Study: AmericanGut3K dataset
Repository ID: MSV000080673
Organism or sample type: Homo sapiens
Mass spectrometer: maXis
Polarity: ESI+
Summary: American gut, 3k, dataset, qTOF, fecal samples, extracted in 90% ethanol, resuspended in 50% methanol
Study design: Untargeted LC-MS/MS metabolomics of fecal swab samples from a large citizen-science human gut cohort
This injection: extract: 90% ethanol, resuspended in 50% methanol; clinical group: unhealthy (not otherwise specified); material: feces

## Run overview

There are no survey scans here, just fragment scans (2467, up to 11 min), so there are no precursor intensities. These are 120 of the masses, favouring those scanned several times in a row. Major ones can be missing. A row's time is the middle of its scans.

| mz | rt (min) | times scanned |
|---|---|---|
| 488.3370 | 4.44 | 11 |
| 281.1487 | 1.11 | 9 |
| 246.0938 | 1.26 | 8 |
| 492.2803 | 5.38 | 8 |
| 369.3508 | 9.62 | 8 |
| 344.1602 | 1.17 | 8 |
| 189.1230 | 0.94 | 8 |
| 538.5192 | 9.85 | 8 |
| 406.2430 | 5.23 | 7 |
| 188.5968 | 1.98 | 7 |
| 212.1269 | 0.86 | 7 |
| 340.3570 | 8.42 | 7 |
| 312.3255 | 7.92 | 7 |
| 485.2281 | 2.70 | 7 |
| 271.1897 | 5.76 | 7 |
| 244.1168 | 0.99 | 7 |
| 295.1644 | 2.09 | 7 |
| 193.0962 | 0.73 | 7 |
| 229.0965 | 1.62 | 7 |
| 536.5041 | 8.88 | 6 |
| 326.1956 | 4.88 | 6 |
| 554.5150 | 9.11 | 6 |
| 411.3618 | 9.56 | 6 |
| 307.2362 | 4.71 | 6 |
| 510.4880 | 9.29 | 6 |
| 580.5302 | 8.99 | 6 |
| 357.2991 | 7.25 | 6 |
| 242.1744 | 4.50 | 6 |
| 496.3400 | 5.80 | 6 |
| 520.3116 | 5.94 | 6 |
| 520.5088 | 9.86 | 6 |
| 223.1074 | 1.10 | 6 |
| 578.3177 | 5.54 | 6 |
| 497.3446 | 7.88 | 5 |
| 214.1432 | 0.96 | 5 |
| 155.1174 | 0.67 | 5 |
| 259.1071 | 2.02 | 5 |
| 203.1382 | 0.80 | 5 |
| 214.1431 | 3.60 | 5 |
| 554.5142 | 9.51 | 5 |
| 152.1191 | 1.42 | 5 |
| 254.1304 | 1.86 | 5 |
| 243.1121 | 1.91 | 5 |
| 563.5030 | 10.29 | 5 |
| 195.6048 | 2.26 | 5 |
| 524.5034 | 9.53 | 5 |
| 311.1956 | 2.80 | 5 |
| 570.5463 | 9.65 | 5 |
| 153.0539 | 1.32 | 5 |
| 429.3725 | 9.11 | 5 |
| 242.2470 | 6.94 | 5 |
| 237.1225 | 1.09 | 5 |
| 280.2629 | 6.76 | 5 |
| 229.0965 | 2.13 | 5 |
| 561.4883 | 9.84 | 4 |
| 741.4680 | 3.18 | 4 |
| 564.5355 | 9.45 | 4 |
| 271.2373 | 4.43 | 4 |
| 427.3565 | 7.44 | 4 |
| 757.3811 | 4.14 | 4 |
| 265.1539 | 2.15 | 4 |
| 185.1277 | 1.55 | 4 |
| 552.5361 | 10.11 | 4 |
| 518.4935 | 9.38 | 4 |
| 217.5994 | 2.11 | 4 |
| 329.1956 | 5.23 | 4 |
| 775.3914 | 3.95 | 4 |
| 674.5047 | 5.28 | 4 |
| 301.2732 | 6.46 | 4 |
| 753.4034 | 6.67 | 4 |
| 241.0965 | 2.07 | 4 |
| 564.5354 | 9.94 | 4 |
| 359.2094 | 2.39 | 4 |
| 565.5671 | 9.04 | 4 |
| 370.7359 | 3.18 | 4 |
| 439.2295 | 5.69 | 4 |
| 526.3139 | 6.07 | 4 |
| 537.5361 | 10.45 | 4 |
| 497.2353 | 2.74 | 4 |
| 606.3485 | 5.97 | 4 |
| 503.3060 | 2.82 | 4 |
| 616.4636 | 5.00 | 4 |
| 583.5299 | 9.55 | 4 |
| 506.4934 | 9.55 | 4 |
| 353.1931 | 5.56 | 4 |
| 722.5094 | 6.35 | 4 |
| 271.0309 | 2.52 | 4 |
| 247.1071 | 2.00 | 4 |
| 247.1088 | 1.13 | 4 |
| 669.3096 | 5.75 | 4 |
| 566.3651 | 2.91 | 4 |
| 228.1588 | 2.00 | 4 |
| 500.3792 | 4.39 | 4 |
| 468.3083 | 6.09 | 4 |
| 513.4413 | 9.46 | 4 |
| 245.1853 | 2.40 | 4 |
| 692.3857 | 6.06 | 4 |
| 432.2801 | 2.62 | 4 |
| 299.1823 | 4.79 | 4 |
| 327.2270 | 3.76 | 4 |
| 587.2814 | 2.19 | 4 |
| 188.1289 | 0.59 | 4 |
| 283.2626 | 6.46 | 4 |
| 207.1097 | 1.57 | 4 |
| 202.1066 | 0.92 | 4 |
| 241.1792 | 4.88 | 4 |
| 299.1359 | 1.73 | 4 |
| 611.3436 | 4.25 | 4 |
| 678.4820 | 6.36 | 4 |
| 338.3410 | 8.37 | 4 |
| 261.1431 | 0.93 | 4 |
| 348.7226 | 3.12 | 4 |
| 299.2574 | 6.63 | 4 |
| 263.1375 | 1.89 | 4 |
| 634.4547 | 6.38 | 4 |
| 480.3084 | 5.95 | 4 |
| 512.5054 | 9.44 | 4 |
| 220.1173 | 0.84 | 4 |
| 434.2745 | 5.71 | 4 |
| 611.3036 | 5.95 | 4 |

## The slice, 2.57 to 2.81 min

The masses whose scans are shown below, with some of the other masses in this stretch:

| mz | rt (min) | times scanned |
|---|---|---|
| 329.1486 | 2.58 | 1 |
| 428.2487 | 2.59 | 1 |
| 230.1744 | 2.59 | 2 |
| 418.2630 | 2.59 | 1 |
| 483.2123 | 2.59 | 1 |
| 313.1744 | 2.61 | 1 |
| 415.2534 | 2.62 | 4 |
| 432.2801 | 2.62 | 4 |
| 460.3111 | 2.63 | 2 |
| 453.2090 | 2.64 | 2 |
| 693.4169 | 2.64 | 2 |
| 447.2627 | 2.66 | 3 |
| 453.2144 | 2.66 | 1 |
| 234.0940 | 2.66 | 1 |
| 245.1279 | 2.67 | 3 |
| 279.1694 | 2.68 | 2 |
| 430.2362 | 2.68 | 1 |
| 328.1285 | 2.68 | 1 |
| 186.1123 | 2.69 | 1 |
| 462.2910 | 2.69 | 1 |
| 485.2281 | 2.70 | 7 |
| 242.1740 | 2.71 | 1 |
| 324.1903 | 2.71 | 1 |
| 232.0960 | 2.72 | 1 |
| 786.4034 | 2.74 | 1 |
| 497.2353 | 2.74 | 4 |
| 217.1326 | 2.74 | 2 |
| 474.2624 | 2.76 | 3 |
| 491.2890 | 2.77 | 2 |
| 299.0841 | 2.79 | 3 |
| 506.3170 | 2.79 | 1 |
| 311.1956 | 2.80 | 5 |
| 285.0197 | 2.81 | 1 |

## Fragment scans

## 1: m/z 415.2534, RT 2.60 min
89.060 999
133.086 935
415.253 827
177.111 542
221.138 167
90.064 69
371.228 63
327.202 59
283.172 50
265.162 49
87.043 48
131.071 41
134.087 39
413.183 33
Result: C18H38O10, seen as [M+H]+. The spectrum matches Nonaethylene glycol, OCCOCCOCCOCCOCCOCCOCCOCCOCCO (MSI level 2). Regioisomers cannot be ruled out by MS2.
Peak assignments:
415.253 C18H39O10+ precursor
371.228 C16H35O9+ (C2H4O lost)
327.202 C14H31O8+ from *OCCOCCOCCOCCOCCOCCOCCO
221.138 C10H21O5+ from *CCOCCOCCOCCOCCO
177.111 C8H17O4+ from *CCOCCOCCOCCO
133.086 C6H13O3+ from *CCOCCOCCO
89.060 C4H9O2+ from *CCOCCO
87.043 C4H7O2+

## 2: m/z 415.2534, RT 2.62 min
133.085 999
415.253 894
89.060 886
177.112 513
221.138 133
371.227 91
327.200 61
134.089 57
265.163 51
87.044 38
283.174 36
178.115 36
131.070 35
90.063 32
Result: [M+H]+, C18H38O10, OCCOCCOCCOCCOCCOCCOCCOCCOCCO, Nonaethylene glycol [level 2].
Peak assignments:
415.253 C18H39O10+ precursor
371.227 C16H35O9+ (C2H4O lost)
327.200 C14H31O8+ from *OCCOCCOCCOCCOCCOCCOCCO
283.174 C12H27O7+ from *OCCOCCOCCOCCOCCOCCO
265.163 C12H25O6+ from *CCOCCOCCOCCOCCOCCO
221.138 C10H21O5+ from *CCOCCOCCOCCOCCO
177.112 C8H17O4+ from *CCOCCOCCOCCO
133.085 C6H13O3+ from *CCOCCOCCO
131.070 C6H11O3+
89.060 C4H9O2+ from *CCOCCO
87.044 C4H7O2+

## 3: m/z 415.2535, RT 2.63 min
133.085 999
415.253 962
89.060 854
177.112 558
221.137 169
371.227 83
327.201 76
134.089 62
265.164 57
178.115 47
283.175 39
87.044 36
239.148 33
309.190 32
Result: C18H38O10, seen as [M+H]+. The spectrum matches Nonaethylene glycol, OCCOCCOCCOCCOCCOCCOCCOCCOCCO (MSI level 2).
Peak assignments:
415.253 C18H39O10+ precursor
371.227 C16H35O9+ (C2H4O lost)
327.201 C14H31O8+ from *OCCOCCOCCOCCOCCOCCOCCO
309.190 C14H29O7+ from *CCOCCOCCOCCOCCOCCOCCO
283.175 C12H27O7+ from *OCCOCCOCCOCCOCCOCCO
265.164 C12H25O6+ from *CCOCCOCCOCCOCCOCCO
239.148 C10H23O6+ from *OCCOCCOCCOCCOCCO
221.137 C10H21O5+ from *CCOCCOCCOCCOCCO
177.112 C8H17O4+ from *CCOCCOCCOCCO
133.085 C6H13O3+ from *CCOCCOCCO
89.060 C4H9O2+ from *CCOCCO
87.044 C4H7O2+

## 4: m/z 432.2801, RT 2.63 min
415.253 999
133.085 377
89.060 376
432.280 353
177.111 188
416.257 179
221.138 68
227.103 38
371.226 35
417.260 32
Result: Appears at about the same time as scan 1, and together they fit one molecule, C18H38O10, as [M+H]+ there and [M+NH4]+ here. [M+NH4]+ of C18H38O10, probably Nonaethylene glycol, OCCOCCOCCOCCOCCOCCOCCOCCOCCO. (p = 0.87).
Peak assignments:
432.280 C18H42NO10+ precursor
415.253 C18H39O10+ (NH3 lost)
221.138 C10H21O5+ from *CCOCCOCCOCCOCCO
177.111 C8H17O4+ from *CCOCCOCCOCCO
133.085 C6H13O3+ from *CCOCCOCCO
89.060 C4H9O2+ from *CCOCCO
Possible structures for C18H38O10 [M+NH4]+ (probability):
Nonaethylene glycol, OCCOCCOCCOCCOCCOCCOCCOCCOCCO, p=87%
something else, p=13%

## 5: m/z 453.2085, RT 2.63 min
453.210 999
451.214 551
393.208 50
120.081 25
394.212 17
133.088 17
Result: Comes out with scan 1, and the two masses fit one molecule, C18H38O10, as [M+H]+ there and [M+K]+ here. The ion is then C18H38KO10+.

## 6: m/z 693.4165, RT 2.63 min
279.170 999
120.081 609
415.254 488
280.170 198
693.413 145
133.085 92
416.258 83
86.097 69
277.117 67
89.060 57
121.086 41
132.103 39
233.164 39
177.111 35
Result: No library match. Tentative formulas, best first: C33H61N2O13+, score 0.09. Small ions: 120.081 C8H10N+, 89.060 C4H9O2+.

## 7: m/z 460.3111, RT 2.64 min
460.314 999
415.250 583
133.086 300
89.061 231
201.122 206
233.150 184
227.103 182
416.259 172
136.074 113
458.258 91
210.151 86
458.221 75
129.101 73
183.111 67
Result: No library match. No formula scored well. Small ions: 133.086 C6H13O3+.

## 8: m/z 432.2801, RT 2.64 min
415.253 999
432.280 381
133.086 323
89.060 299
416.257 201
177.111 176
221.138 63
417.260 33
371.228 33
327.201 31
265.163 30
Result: Appears at about the same time as scan 1, and the two masses fit one molecule, C18H38O10, as [M+H]+ there and [M+NH4]+ here. [M+NH4]+ of C18H38O10, probably Nonaethylene glycol, OCCOCCOCCOCCOCCOCCOCCOCCOCCO. (p = 0.87).
Peak assignments:
432.280 C18H42NO10+ precursor
415.253 C18H39O10+ (NH3 lost)
221.138 C10H21O5+ from *CCOCCOCCOCCOCCO
177.111 C8H17O4+ from *CCOCCOCCOCCO
133.086 C6H13O3+ from *CCOCCOCCO
89.060 C4H9O2+ from *CCOCCO
Possible structures for C18H38O10 [M+NH4]+ (probability):
Nonaethylene glycol, OCCOCCOCCOCCOCCOCCOCCOCCOCCO, p=87%
something else, p=13%

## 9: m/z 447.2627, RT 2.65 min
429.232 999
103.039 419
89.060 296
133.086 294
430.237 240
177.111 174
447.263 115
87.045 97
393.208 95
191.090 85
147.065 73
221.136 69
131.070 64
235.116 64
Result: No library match. No formula scored well. Small ions: 133.086 C6H13O3+, 131.070 C6H11O3+, 103.039 C4H7O3+, 89.060 C4H9O2+.

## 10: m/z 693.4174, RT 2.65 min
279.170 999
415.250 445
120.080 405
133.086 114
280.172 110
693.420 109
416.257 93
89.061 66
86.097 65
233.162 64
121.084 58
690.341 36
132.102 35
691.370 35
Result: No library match. No formula scored well. Small ions: 133.086 C6H13O3+, 120.080 C8H10N+.

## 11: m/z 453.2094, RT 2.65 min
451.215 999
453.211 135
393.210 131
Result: Elutes with scan 1, and together they fit one molecule, C18H38O10, as [M+H]+ there and [M+K]+ here. That would make the ion C18H38KO10+.

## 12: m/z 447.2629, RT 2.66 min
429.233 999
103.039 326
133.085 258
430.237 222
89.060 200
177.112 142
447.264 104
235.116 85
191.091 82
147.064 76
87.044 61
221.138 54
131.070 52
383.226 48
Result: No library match. No formula scored well. Small ions: 103.039 C4H7O3+, 89.060 C4H9O2+, 87.044 C4H7O2+.

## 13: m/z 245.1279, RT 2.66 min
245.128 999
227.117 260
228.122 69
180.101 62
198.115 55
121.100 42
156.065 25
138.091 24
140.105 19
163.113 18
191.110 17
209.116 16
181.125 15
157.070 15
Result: Likely formula C14H16N2O2 ([M+H]+, ion C14H17N2O2+). (p = 0.84).
Peak assignments:
245.128 C14H17N2O2+ precursor
227.117 C14H15N2O+ (H2O lost)
198.115 C13H14N2+•
180.101 C10H14NO2+ (C4H3N lost)
138.091 C8H12NO+ (C6H5NO lost)
121.100 C9H13+ (C5H4N2O2 lost)

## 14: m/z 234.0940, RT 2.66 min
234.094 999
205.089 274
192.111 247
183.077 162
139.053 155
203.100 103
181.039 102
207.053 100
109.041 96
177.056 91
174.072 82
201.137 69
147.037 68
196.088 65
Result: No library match. No formula scored well. Losses from the precursor: C2H4O2 to 174.072.

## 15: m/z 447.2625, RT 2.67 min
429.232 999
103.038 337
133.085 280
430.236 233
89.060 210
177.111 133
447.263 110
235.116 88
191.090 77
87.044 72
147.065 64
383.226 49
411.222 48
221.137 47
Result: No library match. No formula scored well. Small ions: 103.038 C4H7O3+, 89.060 C4H9O2+, 87.044 C4H7O2+.

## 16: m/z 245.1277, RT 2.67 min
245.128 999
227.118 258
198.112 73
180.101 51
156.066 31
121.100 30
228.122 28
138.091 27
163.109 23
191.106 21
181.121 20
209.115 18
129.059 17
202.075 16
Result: Likely formula C14H16N2O2 ([M+H]+, ion C14H17N2O2+). (p = 0.84).
Peak assignments:
245.128 C14H17N2O2+ precursor
227.118 C14H15N2O+ (H2O lost)
191.106 C12H15O2+ (C2H2N2 lost)
180.101 C10H14NO2+ (C4H3N lost)
138.091 C8H12NO+ (C6H5NO lost)
121.100 C9H13+ (C5H4N2O2 lost)

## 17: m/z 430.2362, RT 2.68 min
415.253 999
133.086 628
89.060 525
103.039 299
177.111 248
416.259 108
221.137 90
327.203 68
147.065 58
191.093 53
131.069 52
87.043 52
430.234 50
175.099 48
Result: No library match. No formula scored well. Small ions: 133.086 C6H13O3+, 103.039 C4H7O3+, 89.060 C4H9O2+, 87.043 C4H7O2+.

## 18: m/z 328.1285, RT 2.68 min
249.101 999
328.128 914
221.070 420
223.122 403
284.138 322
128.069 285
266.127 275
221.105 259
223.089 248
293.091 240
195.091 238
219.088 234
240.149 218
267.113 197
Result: The ion is best explained as C17H18N3O4+.
Peak assignments:
328.128 C17H18N3O4+ precursor
293.091 C17H13N2O3+ (H2O + NH3 lost)
284.138 C16H18N3O2+ (CO2 lost)
267.113 C16H15N2O2+ (CH3NO2 lost)
266.127 C16H16N3O+ (CH2O3 lost)
249.101 C16H13N2O+ (CH5NO3 lost)
240.149 C15H18N3+ (C2O4 lost)
223.122 C15H15N2+ (C2H3NO4 lost)
221.105 C12H15NO3+•
221.070 C14H9N2O+ (C3H9NO3 lost)
219.088 C12H13NO3+•
195.091 C13H11N2+ (C4H7NO4 lost)

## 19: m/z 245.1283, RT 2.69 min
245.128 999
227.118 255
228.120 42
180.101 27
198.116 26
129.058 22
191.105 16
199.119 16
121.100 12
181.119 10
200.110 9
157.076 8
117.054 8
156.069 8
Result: Likely formula C14H16N2O2 ([M+H]+, ion C14H17N2O2+). (p = 0.87).
Peak assignments:
245.128 C14H17N2O2+ precursor
227.118 C14H15N2O+ (H2O lost)
191.105 C12H15O2+ (C2H2N2 lost)
180.101 C10H14NO2+ (C4H3N lost)
121.100 C9H13+ (C5H4N2O2 lost)

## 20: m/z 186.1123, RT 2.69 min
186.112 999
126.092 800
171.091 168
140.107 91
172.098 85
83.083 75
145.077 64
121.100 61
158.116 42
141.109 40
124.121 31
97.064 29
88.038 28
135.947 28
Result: Likely formula C9H15NO3 ([M+H]+, ion C9H16NO3+).

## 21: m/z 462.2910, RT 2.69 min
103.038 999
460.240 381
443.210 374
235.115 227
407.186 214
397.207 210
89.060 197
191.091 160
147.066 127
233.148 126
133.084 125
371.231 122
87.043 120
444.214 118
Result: Ion formula C19H44NO11+; adduct and structure open. A better scan would help confirm this. Much of the strong signal is not assigned to this ion.

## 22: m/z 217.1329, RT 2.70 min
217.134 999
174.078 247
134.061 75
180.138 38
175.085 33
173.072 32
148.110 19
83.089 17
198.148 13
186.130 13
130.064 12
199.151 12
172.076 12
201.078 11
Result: Likely formula C13H16N2O ([M+H]+, ion C13H17N2O+). (p = 0.71).
Peak assignments:
217.134 C13H17N2O+ precursor
174.078 C10H10N2O+•
172.076 C11H10NO+ (C2H7N lost)
Possible structures for C13H16N2O [M+H]+ (probability):
CCCCc1[nH]c(=O)c(C#N)c2c1CCC2, p=8%
8-methyl-2-(2-methylpropyl)-3H-quinazolin-4-one, Cc1cccc2c(=O)[nH]c(CC(C)C)nc12, p=4%
something else, p=88%

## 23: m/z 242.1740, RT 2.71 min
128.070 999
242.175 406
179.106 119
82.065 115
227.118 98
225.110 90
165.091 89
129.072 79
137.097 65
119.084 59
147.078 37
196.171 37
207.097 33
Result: Best ion formula, uncertain: C13H24NO3+. (p = 0.51).
Peak assignments:
242.175 C13H24NO3+ precursor
179.106 C11H15O2+
165.091 C10H13O2+
128.070 C6H10NO2+ (C7H14O lost)
119.084 C9H11+
82.065 C5H8N+ (C8H16O3 lost)

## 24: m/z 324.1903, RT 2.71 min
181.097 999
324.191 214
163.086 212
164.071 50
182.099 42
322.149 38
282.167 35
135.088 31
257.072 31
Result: Best ion formula, uncertain: C16H26N3O4+. A better scan would help confirm this. (p = 0.55).
Peak assignments:
324.191 C16H26N3O4+ precursor
181.097 C9H13N2O2+ (C7H13NO2 lost)
164.071 C9H10NO2+ (C7H16N2O2 lost)
163.086 C9H11N2O+ (C7H15NO3 lost)

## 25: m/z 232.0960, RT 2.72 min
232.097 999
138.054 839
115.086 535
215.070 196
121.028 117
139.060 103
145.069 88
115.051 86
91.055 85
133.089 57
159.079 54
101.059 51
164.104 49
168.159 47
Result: Ion formula C13H14NO3+; adduct and structure open. A better scan would help confirm this.

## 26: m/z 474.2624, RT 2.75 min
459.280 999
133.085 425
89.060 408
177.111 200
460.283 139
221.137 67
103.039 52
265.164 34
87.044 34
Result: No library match. No formula scored well. Small ions: 103.039 C4H7O3+, 89.060 C4H9O2+.

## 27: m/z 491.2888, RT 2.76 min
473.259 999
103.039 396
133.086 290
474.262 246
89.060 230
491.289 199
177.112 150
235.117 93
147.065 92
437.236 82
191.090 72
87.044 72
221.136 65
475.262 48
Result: Best ion formula, uncertain: C28H44O5P+. The call may need more than this one scan.

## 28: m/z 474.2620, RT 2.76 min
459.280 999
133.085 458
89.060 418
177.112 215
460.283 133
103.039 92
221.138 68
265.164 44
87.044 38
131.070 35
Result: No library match. No formula scored well. Small ions: 103.039 C4H7O3+, 89.060 C4H9O2+.

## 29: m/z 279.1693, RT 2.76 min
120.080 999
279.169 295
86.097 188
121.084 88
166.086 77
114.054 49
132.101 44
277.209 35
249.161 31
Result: [M+H]+ of C15H22N2O3; a weak lead is H-Phe-Leu-OH, CC(C)CC(NC(=O)C(N)Cc1ccccc1)C(=O)O or something close to it. (p = 0.53).
Peak assignments:
279.169 C15H23N2O3+ precursor
166.086 C9H12NO2+ (C6H11NO lost)
132.101 C6H14NO2+ (C9H9NO lost)
120.080 C8H10N+ (C7H13NO3 lost)
114.054 C5H8NO2+ (C10H15NO lost)
86.097 C5H12N+ (C10H11NO3 lost)

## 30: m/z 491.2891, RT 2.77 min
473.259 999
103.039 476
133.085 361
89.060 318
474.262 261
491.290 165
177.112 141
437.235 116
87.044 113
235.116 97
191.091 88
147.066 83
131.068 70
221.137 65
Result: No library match. No formula scored well. Small ions: 103.039 C4H7O3+, 89.060 C4H9O2+, 87.044 C4H7O2+.

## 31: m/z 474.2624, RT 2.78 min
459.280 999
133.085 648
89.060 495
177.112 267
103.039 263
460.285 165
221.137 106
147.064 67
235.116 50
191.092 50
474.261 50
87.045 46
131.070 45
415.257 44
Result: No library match. No formula scored well. Small ions: 103.039 C4H7O3+, 89.060 C4H9O2+.

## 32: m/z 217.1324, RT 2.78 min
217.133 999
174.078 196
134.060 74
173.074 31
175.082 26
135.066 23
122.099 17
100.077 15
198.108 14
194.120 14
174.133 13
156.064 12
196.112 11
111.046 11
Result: Best ion formula, uncertain: C13H17N2O+. A better scan would help confirm this. (p = 0.80).
Peak assignments:
217.133 C13H17N2O+ precursor
174.078 C10H10N2O+•
134.060 C8H8NO+ (C5H9N lost)

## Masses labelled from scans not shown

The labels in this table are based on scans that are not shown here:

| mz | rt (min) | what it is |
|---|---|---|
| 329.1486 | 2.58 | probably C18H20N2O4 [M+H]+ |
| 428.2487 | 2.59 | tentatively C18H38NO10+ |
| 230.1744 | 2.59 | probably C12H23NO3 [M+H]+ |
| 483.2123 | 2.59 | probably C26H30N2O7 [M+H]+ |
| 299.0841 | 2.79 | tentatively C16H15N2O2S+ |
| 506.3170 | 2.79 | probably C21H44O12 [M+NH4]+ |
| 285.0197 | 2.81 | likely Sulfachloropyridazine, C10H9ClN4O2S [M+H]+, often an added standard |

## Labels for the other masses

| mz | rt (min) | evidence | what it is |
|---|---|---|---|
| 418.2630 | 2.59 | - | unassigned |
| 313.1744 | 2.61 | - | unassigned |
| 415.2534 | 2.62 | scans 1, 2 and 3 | putatively Nonaethylene glycol, C18H38O10 [M+H]+, usually a lab contaminant |
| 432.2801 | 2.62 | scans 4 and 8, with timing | probably [M+NH4]+ of the molecule that gives 415.2534 (putatively Nonaethylene glycol), usually a lab contaminant |
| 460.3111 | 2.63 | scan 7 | unassigned |
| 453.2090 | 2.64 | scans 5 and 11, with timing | probably [M+K]+ of the molecule that gives 415.2534 (putatively Nonaethylene glycol), usually a lab contaminant |
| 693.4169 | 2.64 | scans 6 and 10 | unassigned |
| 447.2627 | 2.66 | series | probably an ethoxylated polymer, one of a series 44.026 Da apart in neutral mass |
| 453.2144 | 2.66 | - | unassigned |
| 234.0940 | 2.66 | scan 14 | unassigned |
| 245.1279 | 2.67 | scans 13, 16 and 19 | probably C14H16N2O2 [M+H]+ |
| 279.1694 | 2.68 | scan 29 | tentatively H-Phe-Leu-OH or an isomer, C15H22N2O3 [M+H]+ |
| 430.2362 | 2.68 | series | probably an ethoxylated polymer, one of a series 44.026 Da apart in neutral mass |
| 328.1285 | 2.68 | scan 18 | C17H18N3O4+ |
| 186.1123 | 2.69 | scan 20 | probably C9H15NO3 [M+H]+ |
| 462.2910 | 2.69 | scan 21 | probably C19H44NO11+ (the spectrum may be mixed) |
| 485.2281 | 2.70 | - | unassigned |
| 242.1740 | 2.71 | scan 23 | tentatively C13H24NO3+ |
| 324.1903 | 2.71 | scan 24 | tentatively C16H26N3O4+ |
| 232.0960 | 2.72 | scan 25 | probably C13H14NO3+ |
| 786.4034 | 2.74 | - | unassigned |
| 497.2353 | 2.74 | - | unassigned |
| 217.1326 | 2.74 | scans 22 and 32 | probably C13H16N2O [M+H]+ |
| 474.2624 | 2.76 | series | probably an ethoxylated polymer, one of a series 44.026 Da apart in neutral mass |
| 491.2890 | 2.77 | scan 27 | tentatively C28H44O5P+, in a PEG-type series, so probably a contaminant |
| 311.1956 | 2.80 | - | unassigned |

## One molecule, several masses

- At 2.62 min, 3 masses probably come from one molecule, putatively Nonaethylene glycol (C18H38O10), usually a lab contaminant: 415.2534 [M+H]+, 432.2801 [M+NH4]+ and 453.2090 [M+K]+.